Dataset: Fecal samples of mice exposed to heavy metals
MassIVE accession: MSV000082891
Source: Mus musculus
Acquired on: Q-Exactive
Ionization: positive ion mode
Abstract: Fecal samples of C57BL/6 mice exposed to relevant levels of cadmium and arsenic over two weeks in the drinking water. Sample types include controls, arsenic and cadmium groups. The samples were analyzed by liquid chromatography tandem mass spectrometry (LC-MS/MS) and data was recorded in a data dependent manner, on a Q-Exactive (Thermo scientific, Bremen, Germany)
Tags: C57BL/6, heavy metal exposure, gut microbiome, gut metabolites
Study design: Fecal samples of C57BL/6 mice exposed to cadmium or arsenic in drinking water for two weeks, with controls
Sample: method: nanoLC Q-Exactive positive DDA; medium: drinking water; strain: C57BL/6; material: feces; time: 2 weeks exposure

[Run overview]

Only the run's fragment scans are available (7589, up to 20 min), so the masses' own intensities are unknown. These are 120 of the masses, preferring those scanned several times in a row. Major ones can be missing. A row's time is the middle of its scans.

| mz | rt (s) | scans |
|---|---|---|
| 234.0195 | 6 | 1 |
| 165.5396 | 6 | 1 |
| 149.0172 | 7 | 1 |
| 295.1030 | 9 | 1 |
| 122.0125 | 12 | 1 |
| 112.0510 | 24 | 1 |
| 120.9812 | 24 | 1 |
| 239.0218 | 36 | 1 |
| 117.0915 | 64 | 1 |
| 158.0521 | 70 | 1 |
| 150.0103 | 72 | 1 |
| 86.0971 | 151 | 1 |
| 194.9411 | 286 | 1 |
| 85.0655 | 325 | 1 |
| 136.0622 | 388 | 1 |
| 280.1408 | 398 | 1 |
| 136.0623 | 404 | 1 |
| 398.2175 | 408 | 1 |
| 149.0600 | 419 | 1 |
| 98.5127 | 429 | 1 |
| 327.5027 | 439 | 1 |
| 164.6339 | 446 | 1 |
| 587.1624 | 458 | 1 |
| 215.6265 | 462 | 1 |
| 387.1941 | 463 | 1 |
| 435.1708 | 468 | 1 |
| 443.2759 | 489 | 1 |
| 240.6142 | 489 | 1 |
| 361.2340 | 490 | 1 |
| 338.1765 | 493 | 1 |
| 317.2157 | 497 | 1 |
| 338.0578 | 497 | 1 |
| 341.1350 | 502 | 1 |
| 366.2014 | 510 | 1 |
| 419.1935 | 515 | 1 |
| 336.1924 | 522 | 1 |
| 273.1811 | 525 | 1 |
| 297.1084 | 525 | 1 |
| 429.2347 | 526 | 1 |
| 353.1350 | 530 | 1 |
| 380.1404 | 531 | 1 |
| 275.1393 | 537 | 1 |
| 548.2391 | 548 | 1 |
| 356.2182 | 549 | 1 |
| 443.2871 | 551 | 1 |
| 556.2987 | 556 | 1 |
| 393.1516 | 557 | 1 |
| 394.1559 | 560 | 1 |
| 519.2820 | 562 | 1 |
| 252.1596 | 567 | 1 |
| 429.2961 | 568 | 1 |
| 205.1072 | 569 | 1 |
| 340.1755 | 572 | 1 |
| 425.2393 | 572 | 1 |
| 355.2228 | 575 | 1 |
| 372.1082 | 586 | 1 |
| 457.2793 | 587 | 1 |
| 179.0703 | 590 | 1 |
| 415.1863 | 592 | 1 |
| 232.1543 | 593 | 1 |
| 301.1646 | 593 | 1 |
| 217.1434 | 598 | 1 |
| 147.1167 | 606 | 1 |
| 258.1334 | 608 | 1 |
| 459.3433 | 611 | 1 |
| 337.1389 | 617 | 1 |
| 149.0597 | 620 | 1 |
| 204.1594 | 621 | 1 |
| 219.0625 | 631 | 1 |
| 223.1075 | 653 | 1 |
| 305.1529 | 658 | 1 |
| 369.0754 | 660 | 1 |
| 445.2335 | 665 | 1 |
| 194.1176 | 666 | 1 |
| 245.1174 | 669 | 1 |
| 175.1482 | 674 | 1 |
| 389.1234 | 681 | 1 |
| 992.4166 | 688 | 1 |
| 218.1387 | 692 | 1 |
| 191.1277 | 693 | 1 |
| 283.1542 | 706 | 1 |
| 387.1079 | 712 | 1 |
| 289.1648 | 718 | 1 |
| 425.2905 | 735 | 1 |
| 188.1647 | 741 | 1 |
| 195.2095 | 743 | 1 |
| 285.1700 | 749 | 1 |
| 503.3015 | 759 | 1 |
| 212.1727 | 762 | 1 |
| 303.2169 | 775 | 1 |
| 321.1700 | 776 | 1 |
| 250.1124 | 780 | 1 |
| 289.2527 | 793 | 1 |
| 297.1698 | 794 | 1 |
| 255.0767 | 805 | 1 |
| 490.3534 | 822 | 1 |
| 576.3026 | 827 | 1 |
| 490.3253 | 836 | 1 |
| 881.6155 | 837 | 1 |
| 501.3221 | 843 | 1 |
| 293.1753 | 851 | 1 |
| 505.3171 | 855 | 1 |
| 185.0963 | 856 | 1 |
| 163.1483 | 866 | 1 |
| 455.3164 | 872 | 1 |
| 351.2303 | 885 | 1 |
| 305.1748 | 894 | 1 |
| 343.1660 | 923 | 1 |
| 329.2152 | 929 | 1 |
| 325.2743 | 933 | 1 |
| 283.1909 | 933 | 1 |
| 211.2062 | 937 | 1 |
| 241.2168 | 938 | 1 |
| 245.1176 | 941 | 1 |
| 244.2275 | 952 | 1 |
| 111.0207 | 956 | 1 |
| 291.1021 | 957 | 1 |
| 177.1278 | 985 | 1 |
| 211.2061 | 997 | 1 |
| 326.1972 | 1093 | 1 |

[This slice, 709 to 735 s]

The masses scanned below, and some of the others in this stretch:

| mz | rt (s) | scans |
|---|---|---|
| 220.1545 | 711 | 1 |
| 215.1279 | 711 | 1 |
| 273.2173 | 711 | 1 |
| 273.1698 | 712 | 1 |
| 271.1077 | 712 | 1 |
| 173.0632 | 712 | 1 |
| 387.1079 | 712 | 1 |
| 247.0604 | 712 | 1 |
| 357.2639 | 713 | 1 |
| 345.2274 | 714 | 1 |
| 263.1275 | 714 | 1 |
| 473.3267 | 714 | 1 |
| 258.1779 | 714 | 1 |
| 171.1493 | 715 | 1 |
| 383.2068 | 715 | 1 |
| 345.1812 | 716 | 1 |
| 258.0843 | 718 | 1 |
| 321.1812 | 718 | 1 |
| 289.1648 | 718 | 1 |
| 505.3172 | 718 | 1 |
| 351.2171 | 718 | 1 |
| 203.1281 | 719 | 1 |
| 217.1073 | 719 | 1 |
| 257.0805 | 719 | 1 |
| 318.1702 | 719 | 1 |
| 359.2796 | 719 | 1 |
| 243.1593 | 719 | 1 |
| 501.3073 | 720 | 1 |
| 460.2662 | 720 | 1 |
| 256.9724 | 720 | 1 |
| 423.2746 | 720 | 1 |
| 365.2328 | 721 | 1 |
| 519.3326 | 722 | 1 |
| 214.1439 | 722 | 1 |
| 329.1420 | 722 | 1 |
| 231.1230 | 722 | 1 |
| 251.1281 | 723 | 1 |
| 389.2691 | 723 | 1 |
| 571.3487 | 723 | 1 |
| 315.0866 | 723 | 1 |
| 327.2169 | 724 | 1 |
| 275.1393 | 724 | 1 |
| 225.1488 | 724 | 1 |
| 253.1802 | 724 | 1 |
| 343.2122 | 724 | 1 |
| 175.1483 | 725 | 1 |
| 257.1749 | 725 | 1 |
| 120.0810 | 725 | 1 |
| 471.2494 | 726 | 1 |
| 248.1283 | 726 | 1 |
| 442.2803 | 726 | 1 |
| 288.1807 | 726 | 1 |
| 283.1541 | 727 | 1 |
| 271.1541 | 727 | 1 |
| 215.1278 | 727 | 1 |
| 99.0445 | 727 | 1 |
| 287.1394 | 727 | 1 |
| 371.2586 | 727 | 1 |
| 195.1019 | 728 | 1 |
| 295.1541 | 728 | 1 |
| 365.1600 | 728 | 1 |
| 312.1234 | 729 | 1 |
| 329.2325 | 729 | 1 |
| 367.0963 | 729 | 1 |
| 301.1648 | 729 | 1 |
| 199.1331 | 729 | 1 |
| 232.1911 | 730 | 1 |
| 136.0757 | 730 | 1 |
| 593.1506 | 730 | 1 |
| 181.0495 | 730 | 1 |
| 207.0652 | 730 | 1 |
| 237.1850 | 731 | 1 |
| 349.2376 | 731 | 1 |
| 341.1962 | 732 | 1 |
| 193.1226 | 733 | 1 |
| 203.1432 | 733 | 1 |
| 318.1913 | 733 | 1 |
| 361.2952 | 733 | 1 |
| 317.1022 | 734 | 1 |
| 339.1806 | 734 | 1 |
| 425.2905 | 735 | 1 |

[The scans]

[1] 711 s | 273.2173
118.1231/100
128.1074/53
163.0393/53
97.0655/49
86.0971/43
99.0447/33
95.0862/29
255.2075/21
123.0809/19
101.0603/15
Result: Tentative composition C14H29N2O3+.
Assigned peaks: m/z 86.0971 C5H12N+ (C9H17NO3 lost); m/z 95.0862 C7H11+ (C7H18N2O3 lost); m/z 97.0655 C6H9O+ (C8H20N2O2 lost); m/z 99.0447 C5H7O2+ (C9H22N2O lost); m/z 101.0603 C5H9O2+ (C9H20N2O lost); m/z 118.1231 C6H16NO+ (C8H13NO2 lost); m/z 123.0809 C8H11O+; m/z 128.1074 C7H14NO+ (C7H15NO2 lost); m/z 255.2075 C14H27N2O2+ (H2O lost)

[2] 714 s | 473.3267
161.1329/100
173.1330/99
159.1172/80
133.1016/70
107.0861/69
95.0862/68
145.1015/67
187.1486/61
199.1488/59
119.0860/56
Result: Likely formula C29H44O5 ([M+H]+, ion C29H45O5+).
Assigned peaks: m/z 95.0862 C7H11+; m/z 107.0861 C8H11+; m/z 119.0860 C9H11+; m/z 133.1016 C10H13+; m/z 145.1015 C11H13+; m/z 159.1172 C12H15+; m/z 161.1329 C12H17+; m/z 173.1330 C13H17+; m/z 187.1486 C14H19+; m/z 199.1488 C15H19+

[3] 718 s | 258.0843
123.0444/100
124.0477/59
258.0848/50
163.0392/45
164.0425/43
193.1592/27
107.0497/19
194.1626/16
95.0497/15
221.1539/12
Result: Fragments with one fitting formula: 107.0497 C7H7O+, 95.0497 C6H7O+.

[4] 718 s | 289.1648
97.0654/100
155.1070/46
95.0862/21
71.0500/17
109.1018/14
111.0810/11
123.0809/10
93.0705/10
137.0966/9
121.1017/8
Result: Tentative composition C14H25O6+.
Assigned peaks: m/z 71.0500 C4H7O+; m/z 93.0705 C7H9+ (C7H16O6 lost); m/z 95.0862 C7H11+ (C7H14O6 lost); m/z 97.0654 C6H9O+ (C8H16O5 lost); m/z 109.1018 C8H13+ (C6H12O6 lost); m/z 111.0810 C7H11O+ (C7H14O5 lost); m/z 121.1017 C9H13+ (C5H12O6 lost); m/z 123.0809 C8H11O+ (C6H14O5 lost); m/z 137.0966 C9H13O+ (C5H12O5 lost); m/z 155.1070 C9H15O2+ (C5H10O4 lost)

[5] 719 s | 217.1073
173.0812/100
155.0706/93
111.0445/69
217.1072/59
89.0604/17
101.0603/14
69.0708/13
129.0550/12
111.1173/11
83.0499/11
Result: Likely formula C10H16O5 ([M+H]+, ion C10H17O5+).
Ranked candidates: Lactone G (AA-DEG), O=C1CCCCC(=O)OCCOCCO1 as [M+H]+, p=29%; bis(2-hydroxyethyl) hexanedioate, O=C(CCCCC(=O)OCCO)OCCO as [M+H-H2O]+, p=5%; none of these, p=66%
Assigned peaks: m/z 69.0708 C5H9+ (C5H8O5 lost); m/z 83.0499 C5H7O+ (C5H10O4 lost); m/z 89.0604 C4H9O2+ (C6H8O3 lost); m/z 101.0603 C5H9O2+ (C5H8O3 lost); m/z 111.0445 C6H7O2+ (C4H10O3 lost); m/z 111.1173 C8H15+ (C2H2O5 lost); m/z 129.0550 C6H9O3+ (C4H8O2 lost); m/z 155.0706 C8H11O3+ (C2H6O2 lost); m/z 173.0812 C8H13O4+ (C2H4O lost); m/z 217.1072 precursor

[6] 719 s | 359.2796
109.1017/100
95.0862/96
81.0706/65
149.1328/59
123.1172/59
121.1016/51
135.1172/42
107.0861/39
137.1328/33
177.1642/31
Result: Fragments with one fitting formula: 149.1328 C11H17+, 137.1328 C10H17+, 135.1172 C10H15+, 123.1172 C9H15+, 121.1016 C9H13+, 109.1017 C8H13+, 107.0861 C8H11+, 95.0862 C7H11+, 81.0706 C6H9+.

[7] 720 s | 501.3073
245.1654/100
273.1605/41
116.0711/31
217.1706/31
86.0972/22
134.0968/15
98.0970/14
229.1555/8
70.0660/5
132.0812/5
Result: Fragments with one fitting formula: 134.0968 C9H12N+, 116.0711 C5H10NO2+, 98.0970 C6H12N+, 86.0972 C5H12N+, 70.0660 C4H8N+. Commonly read as 86.0972 (leucine or isoleucine immonium), though other structures fit. Candidate ion formulas, none certain: C27H41N4O5+, score 0.16.

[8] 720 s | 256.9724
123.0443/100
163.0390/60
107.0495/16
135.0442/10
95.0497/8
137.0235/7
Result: Not annotated.

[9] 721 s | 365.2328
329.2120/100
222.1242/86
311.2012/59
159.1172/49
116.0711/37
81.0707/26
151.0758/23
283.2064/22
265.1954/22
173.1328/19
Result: Likely formula C21H32O5 ([M+H]+, ion C21H33O5+).
Ranked candidates for C21H32O5 [M+H]+: 3a,11b,21-Trihydroxy-20-oxo-5b-pregnan-18-al, CC12CCC(O)CC1CCC1C2C(O)CC2(C=O)C(C(=O)CO)CCC12, p=11%; Tetrahydrocortisone, CC12CCC(O)CC1CCC1C2C(=O)CC2(C)C1CCC2(O)C(=O)CO, p=4%; none of these, p=85%
Assigned peaks: m/z 81.0707 C6H9+; m/z 151.0758 C9H11O2+; m/z 159.1172 C12H15+; m/z 173.1328 C13H17+ (C8H16O5 lost); m/z 265.1954 C20H25+; m/z 283.2064 C20H27O+; m/z 311.2012 C21H27O2+ (3 H2O lost); m/z 329.2120 C21H29O3+ (2 H2O lost)

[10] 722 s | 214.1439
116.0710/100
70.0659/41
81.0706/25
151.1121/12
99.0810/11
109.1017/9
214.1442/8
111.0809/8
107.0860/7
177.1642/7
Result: Likely formula C11H19NO3 ([M+H]+, ion C11H20NO3+). Likely class: Carboxylic acids and derivatives.
Ranked candidates for C11H19NO3 [M+H]+: 1-(4-methylpentanoyl)pyrrolidine-2-carboxylic acid, CC(C)CCC(=O)N1CCCC1C(=O)O (in silico), p=11%; 1-hexanoylpyrrolidine-2-carboxylic acid, CCCCCC(=O)N1CCCC1C(=O)O, p=8%; none of these, p=81%
Assigned peaks: m/z 70.0659 C4H8N+ (C7H12O3 lost); m/z 81.0706 C6H9+ (C5H11NO3 lost); m/z 99.0810 C6H11O+ (C5H9NO2 lost); m/z 107.0860 C8H11+ (C3H9NO3 lost); m/z 109.1017 C8H13+ (C3H7NO3 lost); m/z 111.0809 C7H11O+ (C4H9NO2 lost); m/z 116.0710 C5H10NO2+ (C6H10O lost); m/z 151.1121 C10H15O+ (CH5NO2 lost); m/z 214.1442 precursor

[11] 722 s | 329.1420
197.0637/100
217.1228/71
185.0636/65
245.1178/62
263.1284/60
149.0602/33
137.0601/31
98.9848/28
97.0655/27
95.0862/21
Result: Likely formula C16H24O5S ([M+H]+, ion C16H25O5S+).
Assigned peaks: m/z 95.0862 C7H11+; m/z 97.0655 C6H9O+; m/z 137.0601 C8H9O2+ (C8H16O3S lost); m/z 149.0602 C9H9O2+ (C7H16O3S lost); m/z 185.0636 C9H13O2S+ (C7H12O3 lost); m/z 197.0637 C10H13O2S+ (C6H12O3 lost); m/z 217.1228 C14H17O2+; m/z 245.1178 C15H17O3+; m/z 263.1284 C15H19O4+

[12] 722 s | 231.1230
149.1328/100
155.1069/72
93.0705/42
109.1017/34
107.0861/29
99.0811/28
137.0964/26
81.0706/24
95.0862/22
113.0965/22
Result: Tentative composition C11H19O5+.
Assigned peaks: m/z 81.0706 C6H9+ (C5H10O5 lost); m/z 93.0705 C7H9+ (C4H10O5 lost); m/z 95.0862 C7H11+ (C4H8O5 lost); m/z 99.0811 C6H11O+ (C5H8O4 lost); m/z 107.0861 C8H11+ (C3H8O5 lost); m/z 109.1017 C8H13+ (C3H6O5 lost); m/z 113.0965 C7H13O+ (C4H6O4 lost); m/z 137.0964 C9H13O+ (C2H6O4 lost); m/z 155.1069 C9H15O2+ (C2H4O3 lost)

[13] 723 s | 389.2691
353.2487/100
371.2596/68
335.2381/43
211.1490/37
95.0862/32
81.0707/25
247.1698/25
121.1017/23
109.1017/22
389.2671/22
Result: Likely formula C24H40O6 ([M+H-2H2O]+, ion C24H37O4+).
Ranked candidates: 3beta,7alpha,12alpha-Trihydroxychol-5-en-24-oic Acid, CC(CCC(=O)O)C1CCC2C3C(O)C=C4CC(O)CCC4(C)C3CC(O)C12C as [M+H-H2O]+, p=11%; CC(CCC(=O)O)C1CCC2C3C(O)C(O)C4CC(O)CCC4(C)C3CC(O)C12C as [M+H-2H2O]+, p=5%; CC(CCC(=O)O)C1CCC2C3C(=O)C(O)C4CC(O)CCC4(C)C3CCC12C as [M+H-H2O]+, p=4%; none of these, p=80%
Assigned peaks: m/z 81.0707 C6H9+; m/z 95.0862 C7H11+; m/z 109.1017 C8H13+; m/z 121.1017 C9H13+; m/z 211.1490 C16H19+ (C8H18O4 lost); m/z 247.1698 C16H23O2+ (C8H14O2 lost); m/z 335.2381 C24H31O+ (3 H2O lost); m/z 353.2487 C24H33O2+ (2 H2O lost); m/z 371.2596 C24H35O3+ (H2O lost); m/z 389.2671 precursor

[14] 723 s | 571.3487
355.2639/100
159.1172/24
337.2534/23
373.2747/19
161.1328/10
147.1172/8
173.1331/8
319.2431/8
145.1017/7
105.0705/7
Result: Likely formula C30H50O10 ([M+H]+, ion C30H51O10+). Much of the strong signal is not assigned to this ion.

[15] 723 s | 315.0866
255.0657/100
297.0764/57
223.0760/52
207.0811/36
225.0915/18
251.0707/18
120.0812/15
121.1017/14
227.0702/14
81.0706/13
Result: Precursor ion composition C17H15O6+; no structure assigned.
Assigned peaks: m/z 81.0706 C6H9+; m/z 207.0811 C15H11O+ (C2H4O5 lost); m/z 223.0760 C15H11O2+ (C2H4O4 lost); m/z 225.0915 C15H13O2+ (C2H2O4 lost); m/z 251.0707 C16H11O3+ (CH2O2 + H2O lost); m/z 255.0657 C15H11O4+ (C2H4O2 lost); m/z 297.0764 C17H13O5+ (H2O lost)

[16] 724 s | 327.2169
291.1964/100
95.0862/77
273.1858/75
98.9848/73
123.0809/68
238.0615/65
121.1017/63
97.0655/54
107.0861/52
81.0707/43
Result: Likely formula C18H30O5 ([M+H]+, ion C18H31O5+).
Assigned peaks: m/z 81.0707 C6H9+; m/z 95.0862 C7H11+; m/z 97.0655 C6H9O+; m/z 107.0861 C8H11+; m/z 121.1017 C9H13+; m/z 123.0809 C8H11O+; m/z 273.1858 C18H25O2+ (3 H2O lost); m/z 291.1964 C18H27O3+ (2 H2O lost)

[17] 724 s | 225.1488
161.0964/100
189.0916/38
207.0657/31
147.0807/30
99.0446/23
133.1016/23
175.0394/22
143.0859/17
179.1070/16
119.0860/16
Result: Likely formula C13H20O3 ([M+H]+, ion C13H21O3+).
Assigned peaks: m/z 99.0446 C5H7O2+ (C8H14O lost); m/z 119.0860 C9H11+ (C4H10O3 lost); m/z 133.1016 C10H13+ (C3H8O3 lost); m/z 143.0859 C11H11+; m/z 147.0807 C10H11O+; m/z 161.0964 C11H13O+; m/z 179.1070 C11H15O2+ (C2H6O lost)

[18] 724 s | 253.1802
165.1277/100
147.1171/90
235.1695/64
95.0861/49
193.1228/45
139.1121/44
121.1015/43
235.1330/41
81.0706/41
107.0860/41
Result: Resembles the [M+H]+ spectrum of b-Caryophyllene oxide (C=C1CCC2OC2(C)CCC2C1CC2(C)C, m/z 221.1900); the precursor differs by +O2. Formula C15H24O3, [M+H]+. The formula is firmer than the structure.
Assigned peaks: m/z 81.0706 C6H9+ (C9H16O3 lost); m/z 95.0861 C7H11+ (C8H14O3 lost); m/z 107.0860 C8H11+ (C7H14O3 lost); m/z 121.1015 C9H13+ (C6H12O3 lost); m/z 139.1121 C9H15O+ (C6H10O2 lost); m/z 147.1171 C11H15+ (C4H10O3 lost); m/z 165.1277 C11H17O+ (C4H8O2 lost); m/z 193.1228 C12H17O2+ (C3H8O lost); m/z 235.1695 C15H23O2+ (H2O lost)

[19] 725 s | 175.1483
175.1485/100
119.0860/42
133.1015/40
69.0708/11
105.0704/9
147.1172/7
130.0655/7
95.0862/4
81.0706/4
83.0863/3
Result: Ion formula C13H19+; adduct and structure open.
Ranked candidates for C13H20O [M+H-H2O]+: 2,5,5-trimethyl-1,3,6,7-tetrahydronaphthalen-2-ol, CC1(O)CC=C2C(=CCCC2(C)C)C1, p=12%; CC1=CC2=CC(O)CC(C)(C)C2CC1 (in silico), p=3%; none of these, p=85%
Assigned peaks: m/z 69.0708 C5H9+ (C8H10 lost); m/z 81.0706 C6H9+ (C7H10 lost); m/z 83.0863 C6H11+ (C7H8 lost); m/z 95.0862 C7H11+ (C6H8 lost); m/z 105.0704 C8H9+ (C5H10 lost); m/z 119.0860 C9H11+ (C4H8 lost); m/z 133.1015 C10H13+ (C3H6 lost); m/z 147.1172 C11H15+ (C2H4 lost); m/z 175.1485 precursor

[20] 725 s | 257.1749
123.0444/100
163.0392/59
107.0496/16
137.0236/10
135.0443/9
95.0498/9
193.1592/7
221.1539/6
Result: Tentative composition C14H25O4+.
Assigned peaks: m/z 95.0498 C6H7O+ (C8H18O3 lost); m/z 107.0496 C7H7O+; m/z 123.0444 C7H7O2+; m/z 135.0443 C8H7O2+; m/z 193.1592 C13H21O+ (CH2O2 + H2O lost); m/z 221.1539 C14H21O2+ (2 H2O lost)

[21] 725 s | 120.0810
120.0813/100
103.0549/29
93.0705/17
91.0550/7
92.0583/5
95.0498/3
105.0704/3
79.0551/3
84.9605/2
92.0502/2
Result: Ion formula C8H10N+; adduct and structure open.
Assigned peaks: m/z 79.0551 C6H7+ (C2H3N lost); m/z 91.0550 C7H7+ (CH3N lost); m/z 92.0502 C6H6N+ (C2H4 lost); m/z 93.0705 C7H9+ (HCN lost); m/z 103.0549 C8H7+ (NH3 lost); m/z 120.0813 precursor

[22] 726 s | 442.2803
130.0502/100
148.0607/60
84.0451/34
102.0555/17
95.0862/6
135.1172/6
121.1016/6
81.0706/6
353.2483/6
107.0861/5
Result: Likely formula C23H39NO7 ([M+H]+, ion C23H40NO7+). Likely class: Carboxylic acids and derivatives.
Assigned peaks: m/z 81.0706 C6H9+; m/z 84.0451 C4H6NO+; m/z 95.0862 C7H11+; m/z 102.0555 C4H8NO2+; m/z 107.0861 C8H11+; m/z 121.1016 C9H13+; m/z 130.0502 C5H8NO3+; m/z 135.1172 C10H15+; m/z 148.0607 C5H10NO4+

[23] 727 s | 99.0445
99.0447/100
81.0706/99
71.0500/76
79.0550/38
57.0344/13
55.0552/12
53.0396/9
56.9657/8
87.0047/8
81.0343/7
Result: Tentative composition C5H7O2+.

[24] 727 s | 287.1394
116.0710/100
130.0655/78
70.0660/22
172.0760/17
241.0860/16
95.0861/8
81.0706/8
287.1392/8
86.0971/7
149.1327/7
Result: Tentatively 1-[3-(1H-indol-3-yl)propanoyl]pyrrolidine-2-carboxylic acid, O=C(O)C1CCCN1C(=O)CCc1c[nH]c2ccccc12 (C16H18N2O3, [M+H]+).
Ranked candidates for C16H18N2O3 [M+H]+: 1-[3-(1H-indol-3-yl)propanoyl]pyrrolidine-2-carboxylic acid, O=C(O)C1CCCN1C(=O)CCc1c[nH]c2ccccc12, p=60%; none of these, p=40%
Assigned peaks: m/z 70.0660 C4H8N+; m/z 81.0706 C6H9+; m/z 86.0971 C5H12N+; m/z 95.0861 C7H11+ (C9H8N2O3 lost); m/z 116.0710 C5H10NO2+ (C11H9NO lost); m/z 130.0655 C9H8N+ (C7H11NO3 lost); m/z 172.0760 C11H10NO+ (C5H9NO2 lost); m/z 241.0860 C15H13O3+ (CH6N2 lost); m/z 287.1392 precursor

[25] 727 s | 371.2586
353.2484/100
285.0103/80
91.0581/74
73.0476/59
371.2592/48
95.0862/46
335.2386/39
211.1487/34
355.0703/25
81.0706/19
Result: Likely formula C24H38O5 ([M+H-2H2O]+, ion C24H35O3+). Likely class: Steroids and steroid derivatives.
Assigned peaks: m/z 81.0706 C6H9+; m/z 95.0862 C7H11+; m/z 211.1487 C16H19+ (C8H16O3 lost); m/z 335.2386 C24H31O+ (2 H2O lost); m/z 353.2484 C24H33O2+ (H2O lost); m/z 371.2592 precursor

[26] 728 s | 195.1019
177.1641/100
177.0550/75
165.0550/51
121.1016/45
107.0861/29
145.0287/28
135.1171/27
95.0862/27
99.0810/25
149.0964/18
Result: Ion formula C11H15O3+; adduct and structure open.
Ranked candidates for C11H14O3 [M+H]+: 5-propyl-3a,4,7,7a-tetrahydro-2-benzofuran-1,3-dione, CCCC1=CCC2C(=O)OC(=O)C2C1, p=4%; CCC1=CC(C)C2C(=O)OC(=O)C2C1, p=3%; 5-propan-2-yl-3a,4,7,7a-tetrahydro-2-benzofuran-1,3-dione, CC(C)C1=CCC2C(=O)OC(=O)C2C1, p=3%; none of these, p=90%
Assigned peaks: m/z 95.0862 C7H11+ (C4H4O3 lost); m/z 99.0810 C6H11O+ (C5H4O2 lost); m/z 107.0861 C8H11+ (C3H4O3 lost); m/z 121.1016 C9H13+ (C2H2O3 lost); m/z 149.0964 C10H13O+ (CH2O2 lost); m/z 165.0550 C9H9O3+ (C2H6 lost)

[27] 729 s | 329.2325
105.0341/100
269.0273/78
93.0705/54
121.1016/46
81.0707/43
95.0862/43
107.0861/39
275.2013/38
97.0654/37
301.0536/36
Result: Likely formula C18H32O5 ([M+H]+, ion C18H33O5+).
Assigned peaks: m/z 81.0707 C6H9+; m/z 93.0705 C7H9+; m/z 95.0862 C7H11+; m/z 97.0654 C6H9O+; m/z 105.0341 C7H5O+; m/z 107.0861 C8H11+; m/z 121.1016 C9H13+; m/z 275.2013 C18H27O2+ (3 H2O lost)

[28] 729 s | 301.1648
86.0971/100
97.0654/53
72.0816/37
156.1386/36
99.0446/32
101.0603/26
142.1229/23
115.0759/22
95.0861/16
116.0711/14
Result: Fragments with one fitting formula: 116.0711 C5H10NO2+, 115.0759 C6H11O2+, 101.0603 C5H9O2+, 99.0446 C5H7O2+, 97.0654 C6H9O+, 95.0861 C7H11+, 86.0971 C5H12N+, 72.0816 C4H10N+. Commonly read as 86.0971 (leucine or isoleucine immonium), though other structures fit.

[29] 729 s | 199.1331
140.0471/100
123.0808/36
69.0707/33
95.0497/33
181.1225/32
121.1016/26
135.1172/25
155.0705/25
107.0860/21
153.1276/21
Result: Likely formula C11H18O3 ([M+H]+, ion C11H19O3+).
Assigned peaks: m/z 69.0707 C5H9+ (C6H10O3 lost); m/z 95.0497 C6H7O+ (C5H12O2 lost); m/z 107.0860 C8H11+ (C3H8O3 lost); m/z 121.1016 C9H13+ (C2H6O3 lost); m/z 123.0808 C8H11O+ (C3H8O2 lost); m/z 135.1172 C10H15+ (CH2O2 + H2O lost); m/z 153.1276 C10H17O+ (CH2O2 lost); m/z 155.0705 C8H11O3+ (C3H8 lost); m/z 181.1225 C11H17O2+ (H2O lost)

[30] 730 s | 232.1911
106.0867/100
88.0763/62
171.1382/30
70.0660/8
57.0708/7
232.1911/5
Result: Likely N,N-bis(2-hydroxyethyl)octanamide, CCCCCCCC(=O)N(CCO)CCO (C12H25NO3, [M+H]+).
Ranked candidates for C12H25NO3 [M+H]+: N,N-bis(2-hydroxyethyl)octanamide, CCCCCCCC(=O)N(CCO)CCO, p=78%; none of these, p=22%
Assigned peaks: m/z 57.0708 C4H9+ (C8H17NO3 lost); m/z 70.0660 C4H8N+ (C8H18O3 lost); m/z 88.0763 C4H10NO+ (C8H16O2 lost); m/z 106.0867 C4H12NO2+ (C8H14O lost); m/z 171.1382 C10H19O2+ (C2H7NO lost); m/z 232.1911 precursor

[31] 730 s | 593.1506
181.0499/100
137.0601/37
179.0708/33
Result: Tentative composition C27H29O15+.
Assigned peaks: m/z 137.0601 C8H9O2+; m/z 179.0708 C10H11O3+; m/z 181.0499 C9H9O4+

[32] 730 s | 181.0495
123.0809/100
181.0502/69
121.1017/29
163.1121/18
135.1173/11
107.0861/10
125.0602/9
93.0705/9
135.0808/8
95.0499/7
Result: Ion formula C9H9O4+; adduct and structure open. Much of the strong signal is not assigned to this ion.

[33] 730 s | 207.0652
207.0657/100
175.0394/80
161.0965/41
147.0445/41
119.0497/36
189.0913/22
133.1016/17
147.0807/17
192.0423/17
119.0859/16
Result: Ion formula C11H11O4+; adduct and structure open.
Assigned peaks: m/z 119.0497 C8H7O+ (C3H4O3 lost); m/z 119.0859 C9H11+ (C2O4 lost); m/z 147.0445 C9H7O2+ (C2H4O2 lost); m/z 175.0394 C10H7O3+ (CH4O lost); m/z 192.0423 C10H8O4+•; m/z 207.0657 precursor

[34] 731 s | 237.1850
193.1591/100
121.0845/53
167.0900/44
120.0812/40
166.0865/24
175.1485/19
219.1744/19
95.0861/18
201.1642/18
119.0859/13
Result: Neutral losses: H2O to 219.1744, 2 H2O to 201.1642. Fragments with one fitting formula: 119.0859 C9H11+, 95.0861 C7H11+.

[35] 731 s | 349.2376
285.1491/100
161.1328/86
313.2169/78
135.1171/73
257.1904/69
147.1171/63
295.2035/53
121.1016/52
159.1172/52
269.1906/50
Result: Ion formula C21H33O4+; adduct and structure open.
Assigned peaks: m/z 121.1016 C9H13+; m/z 135.1171 C10H15+; m/z 147.1171 C11H15+; m/z 159.1172 C12H15+ (C9H18O4 lost); m/z 161.1328 C12H17+ (C9H16O4 lost); m/z 257.1904 C18H25O+ (C3H8O3 lost); m/z 269.1906 C19H25O+; m/z 313.2169 C21H29O2+ (2 H2O lost)

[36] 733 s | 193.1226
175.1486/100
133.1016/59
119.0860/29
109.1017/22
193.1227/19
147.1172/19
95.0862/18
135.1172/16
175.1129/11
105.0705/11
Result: Ion formula C12H17O2+; adduct and structure open.
Assigned peaks: m/z 95.0862 C7H11+ (C5H6O2 lost); m/z 105.0705 C8H9+ (C4H8O2 lost); m/z 109.1017 C8H13+ (C4H4O2 lost); m/z 119.0860 C9H11+ (C3H6O2 lost); m/z 133.1016 C10H13+ (C2H4O2 lost); m/z 135.1172 C10H15+ (C2H2O2 lost); m/z 147.1172 C11H15+ (CH2O2 lost); m/z 175.1129 C12H15O+ (H2O lost); m/z 193.1227 precursor

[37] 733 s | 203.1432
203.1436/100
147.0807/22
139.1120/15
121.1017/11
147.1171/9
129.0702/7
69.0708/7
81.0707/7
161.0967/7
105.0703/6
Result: Neutral losses: C3H6 to 161.0967, C4H8 to 147.0807. Fragments with one fitting formula: 147.1171 C11H15+, 129.0702 C10H9+, 121.1017 C9H13+, 105.0703 C8H9+, 81.0707 C6H9+, 69.0708 C5H9+.

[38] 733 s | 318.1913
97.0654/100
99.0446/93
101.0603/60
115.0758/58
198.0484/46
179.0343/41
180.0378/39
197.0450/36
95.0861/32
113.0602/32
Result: Likely formula C15H24O6 ([M+NH4]+, ion C15H28NO6+).
Assigned peaks: m/z 95.0861 C7H11+; m/z 97.0654 C6H9O+; m/z 99.0446 C5H7O2+; m/z 101.0603 C5H9O2+; m/z 113.0602 C6H9O2+; m/z 115.0758 C6H11O2+

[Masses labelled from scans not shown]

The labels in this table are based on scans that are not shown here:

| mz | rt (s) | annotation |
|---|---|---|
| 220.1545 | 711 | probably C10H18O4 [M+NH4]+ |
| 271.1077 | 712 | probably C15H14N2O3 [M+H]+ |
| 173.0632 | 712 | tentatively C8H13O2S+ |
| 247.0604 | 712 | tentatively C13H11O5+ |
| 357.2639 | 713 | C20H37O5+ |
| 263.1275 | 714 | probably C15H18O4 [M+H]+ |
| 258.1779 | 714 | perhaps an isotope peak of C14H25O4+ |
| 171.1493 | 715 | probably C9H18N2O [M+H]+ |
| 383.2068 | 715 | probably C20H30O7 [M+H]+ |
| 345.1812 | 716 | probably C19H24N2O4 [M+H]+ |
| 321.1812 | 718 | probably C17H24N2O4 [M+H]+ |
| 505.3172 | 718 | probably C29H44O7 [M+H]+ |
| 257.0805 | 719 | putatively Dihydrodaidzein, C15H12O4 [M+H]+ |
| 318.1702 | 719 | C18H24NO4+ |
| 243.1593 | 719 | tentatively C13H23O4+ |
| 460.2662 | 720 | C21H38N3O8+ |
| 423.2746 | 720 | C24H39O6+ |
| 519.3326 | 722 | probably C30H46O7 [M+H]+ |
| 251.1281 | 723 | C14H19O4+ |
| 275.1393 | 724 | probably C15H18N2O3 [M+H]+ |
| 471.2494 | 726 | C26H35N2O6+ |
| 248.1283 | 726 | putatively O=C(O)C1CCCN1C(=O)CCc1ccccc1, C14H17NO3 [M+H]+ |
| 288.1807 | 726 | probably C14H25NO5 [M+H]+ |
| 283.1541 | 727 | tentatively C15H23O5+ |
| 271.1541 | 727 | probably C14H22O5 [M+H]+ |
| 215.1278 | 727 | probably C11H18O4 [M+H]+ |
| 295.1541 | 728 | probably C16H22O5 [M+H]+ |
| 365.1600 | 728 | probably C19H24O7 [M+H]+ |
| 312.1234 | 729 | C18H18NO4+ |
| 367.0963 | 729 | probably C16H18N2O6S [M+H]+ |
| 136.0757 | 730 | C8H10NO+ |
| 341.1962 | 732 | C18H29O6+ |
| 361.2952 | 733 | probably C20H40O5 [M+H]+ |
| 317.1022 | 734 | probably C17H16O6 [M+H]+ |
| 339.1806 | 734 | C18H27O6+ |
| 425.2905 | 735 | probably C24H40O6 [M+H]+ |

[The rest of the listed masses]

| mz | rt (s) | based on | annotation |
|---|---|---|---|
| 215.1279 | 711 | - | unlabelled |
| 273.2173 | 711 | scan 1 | tentatively C14H29N2O3+ |
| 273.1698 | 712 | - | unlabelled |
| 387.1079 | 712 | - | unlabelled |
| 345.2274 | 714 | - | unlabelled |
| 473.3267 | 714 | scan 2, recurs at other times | probably C29H44O5 [M+H]+ (perhaps background, or a peak's tail) |
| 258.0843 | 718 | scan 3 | unlabelled |
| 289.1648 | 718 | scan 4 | tentatively C14H25O6+ |
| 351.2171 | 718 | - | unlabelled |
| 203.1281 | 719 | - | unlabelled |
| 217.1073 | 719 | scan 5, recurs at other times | probably C10H16O5 [M+H]+ (perhaps background, or a peak's tail) |
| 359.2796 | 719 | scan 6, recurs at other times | unlabelled (perhaps background, or a peak's tail) |
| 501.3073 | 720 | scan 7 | unlabelled |
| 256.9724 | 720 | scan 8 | unlabelled |
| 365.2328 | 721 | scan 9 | probably C21H32O5 [M+H]+ |
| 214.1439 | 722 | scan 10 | probably C11H19NO3 [M+H]+ |
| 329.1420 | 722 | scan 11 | probably C16H24O5S [M+H]+ |
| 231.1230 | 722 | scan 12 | tentatively C11H19O5+ |
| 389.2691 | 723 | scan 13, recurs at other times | probably C24H40O6 [M+H-2H2O]+ (perhaps background, or a peak's tail) |
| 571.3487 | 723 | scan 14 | probably C30H50O10 [M+H]+ (the spectrum may be mixed) |
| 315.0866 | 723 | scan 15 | C17H15O6+ |
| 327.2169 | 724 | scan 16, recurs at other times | probably C18H30O5 [M+H]+ (perhaps background, or a peak's tail) |
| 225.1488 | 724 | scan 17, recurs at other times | probably C13H20O3 [M+H]+ (perhaps background, or a peak's tail) |
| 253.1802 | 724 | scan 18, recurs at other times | probably C15H24O3 [M+H]+ (perhaps background, or a peak's tail) |
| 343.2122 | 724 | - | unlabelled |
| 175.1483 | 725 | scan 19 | C13H19+ |
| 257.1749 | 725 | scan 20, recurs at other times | tentatively C14H25O4+ (perhaps background, or a peak's tail) |
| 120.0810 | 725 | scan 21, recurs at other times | C8H10N+ (perhaps background, or a peak's tail) |
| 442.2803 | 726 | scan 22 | probably C23H39NO7 [M+H]+ |
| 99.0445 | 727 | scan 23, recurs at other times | tentatively C5H7O2+ (perhaps background, or a peak's tail) |
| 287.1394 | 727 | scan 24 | tentatively 1-[3-(1H-indol-3-yl)propanoyl]pyrrolidine-2-carboxylic acid, C16H18N2O3 [M+H]+ |
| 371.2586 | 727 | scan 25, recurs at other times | probably C24H38O5 [M+H-2H2O]+ (perhaps background, or a peak's tail) |
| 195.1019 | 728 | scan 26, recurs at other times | C11H15O3+ (perhaps background, or a peak's tail) |
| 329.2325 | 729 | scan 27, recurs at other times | probably C18H32O5 [M+H]+ (perhaps background, or a peak's tail) |
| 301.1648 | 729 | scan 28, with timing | probably [M+H]+ of the molecule that gives 318.1913 (C15H24O6) |
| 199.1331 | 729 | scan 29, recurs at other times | probably C11H18O3 [M+H]+ (perhaps background, or a peak's tail) |
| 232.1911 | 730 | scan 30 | likely N,N-bis(2-hydroxyethyl)octanamide, C12H25NO3 [M+H]+, usually a lab contaminant |
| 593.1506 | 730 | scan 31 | tentatively C27H29O15+ |
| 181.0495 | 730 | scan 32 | probably C9H9O4+ (the spectrum may be mixed) |
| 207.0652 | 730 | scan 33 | C11H11O4+ |
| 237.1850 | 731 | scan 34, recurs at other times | unlabelled (perhaps background, or a peak's tail) |
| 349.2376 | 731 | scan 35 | C21H33O4+ |
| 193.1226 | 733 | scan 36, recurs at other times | C12H17O2+ (perhaps background, or a peak's tail) |
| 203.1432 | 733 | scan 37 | unlabelled |
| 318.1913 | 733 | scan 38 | probably C15H24O6 [M+NH4]+ |

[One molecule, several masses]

- At 733 s, 2 masses probably come from one molecule, C15H24O6: 318.1913 [M+NH4]+ and 301.1648 [M+H]+.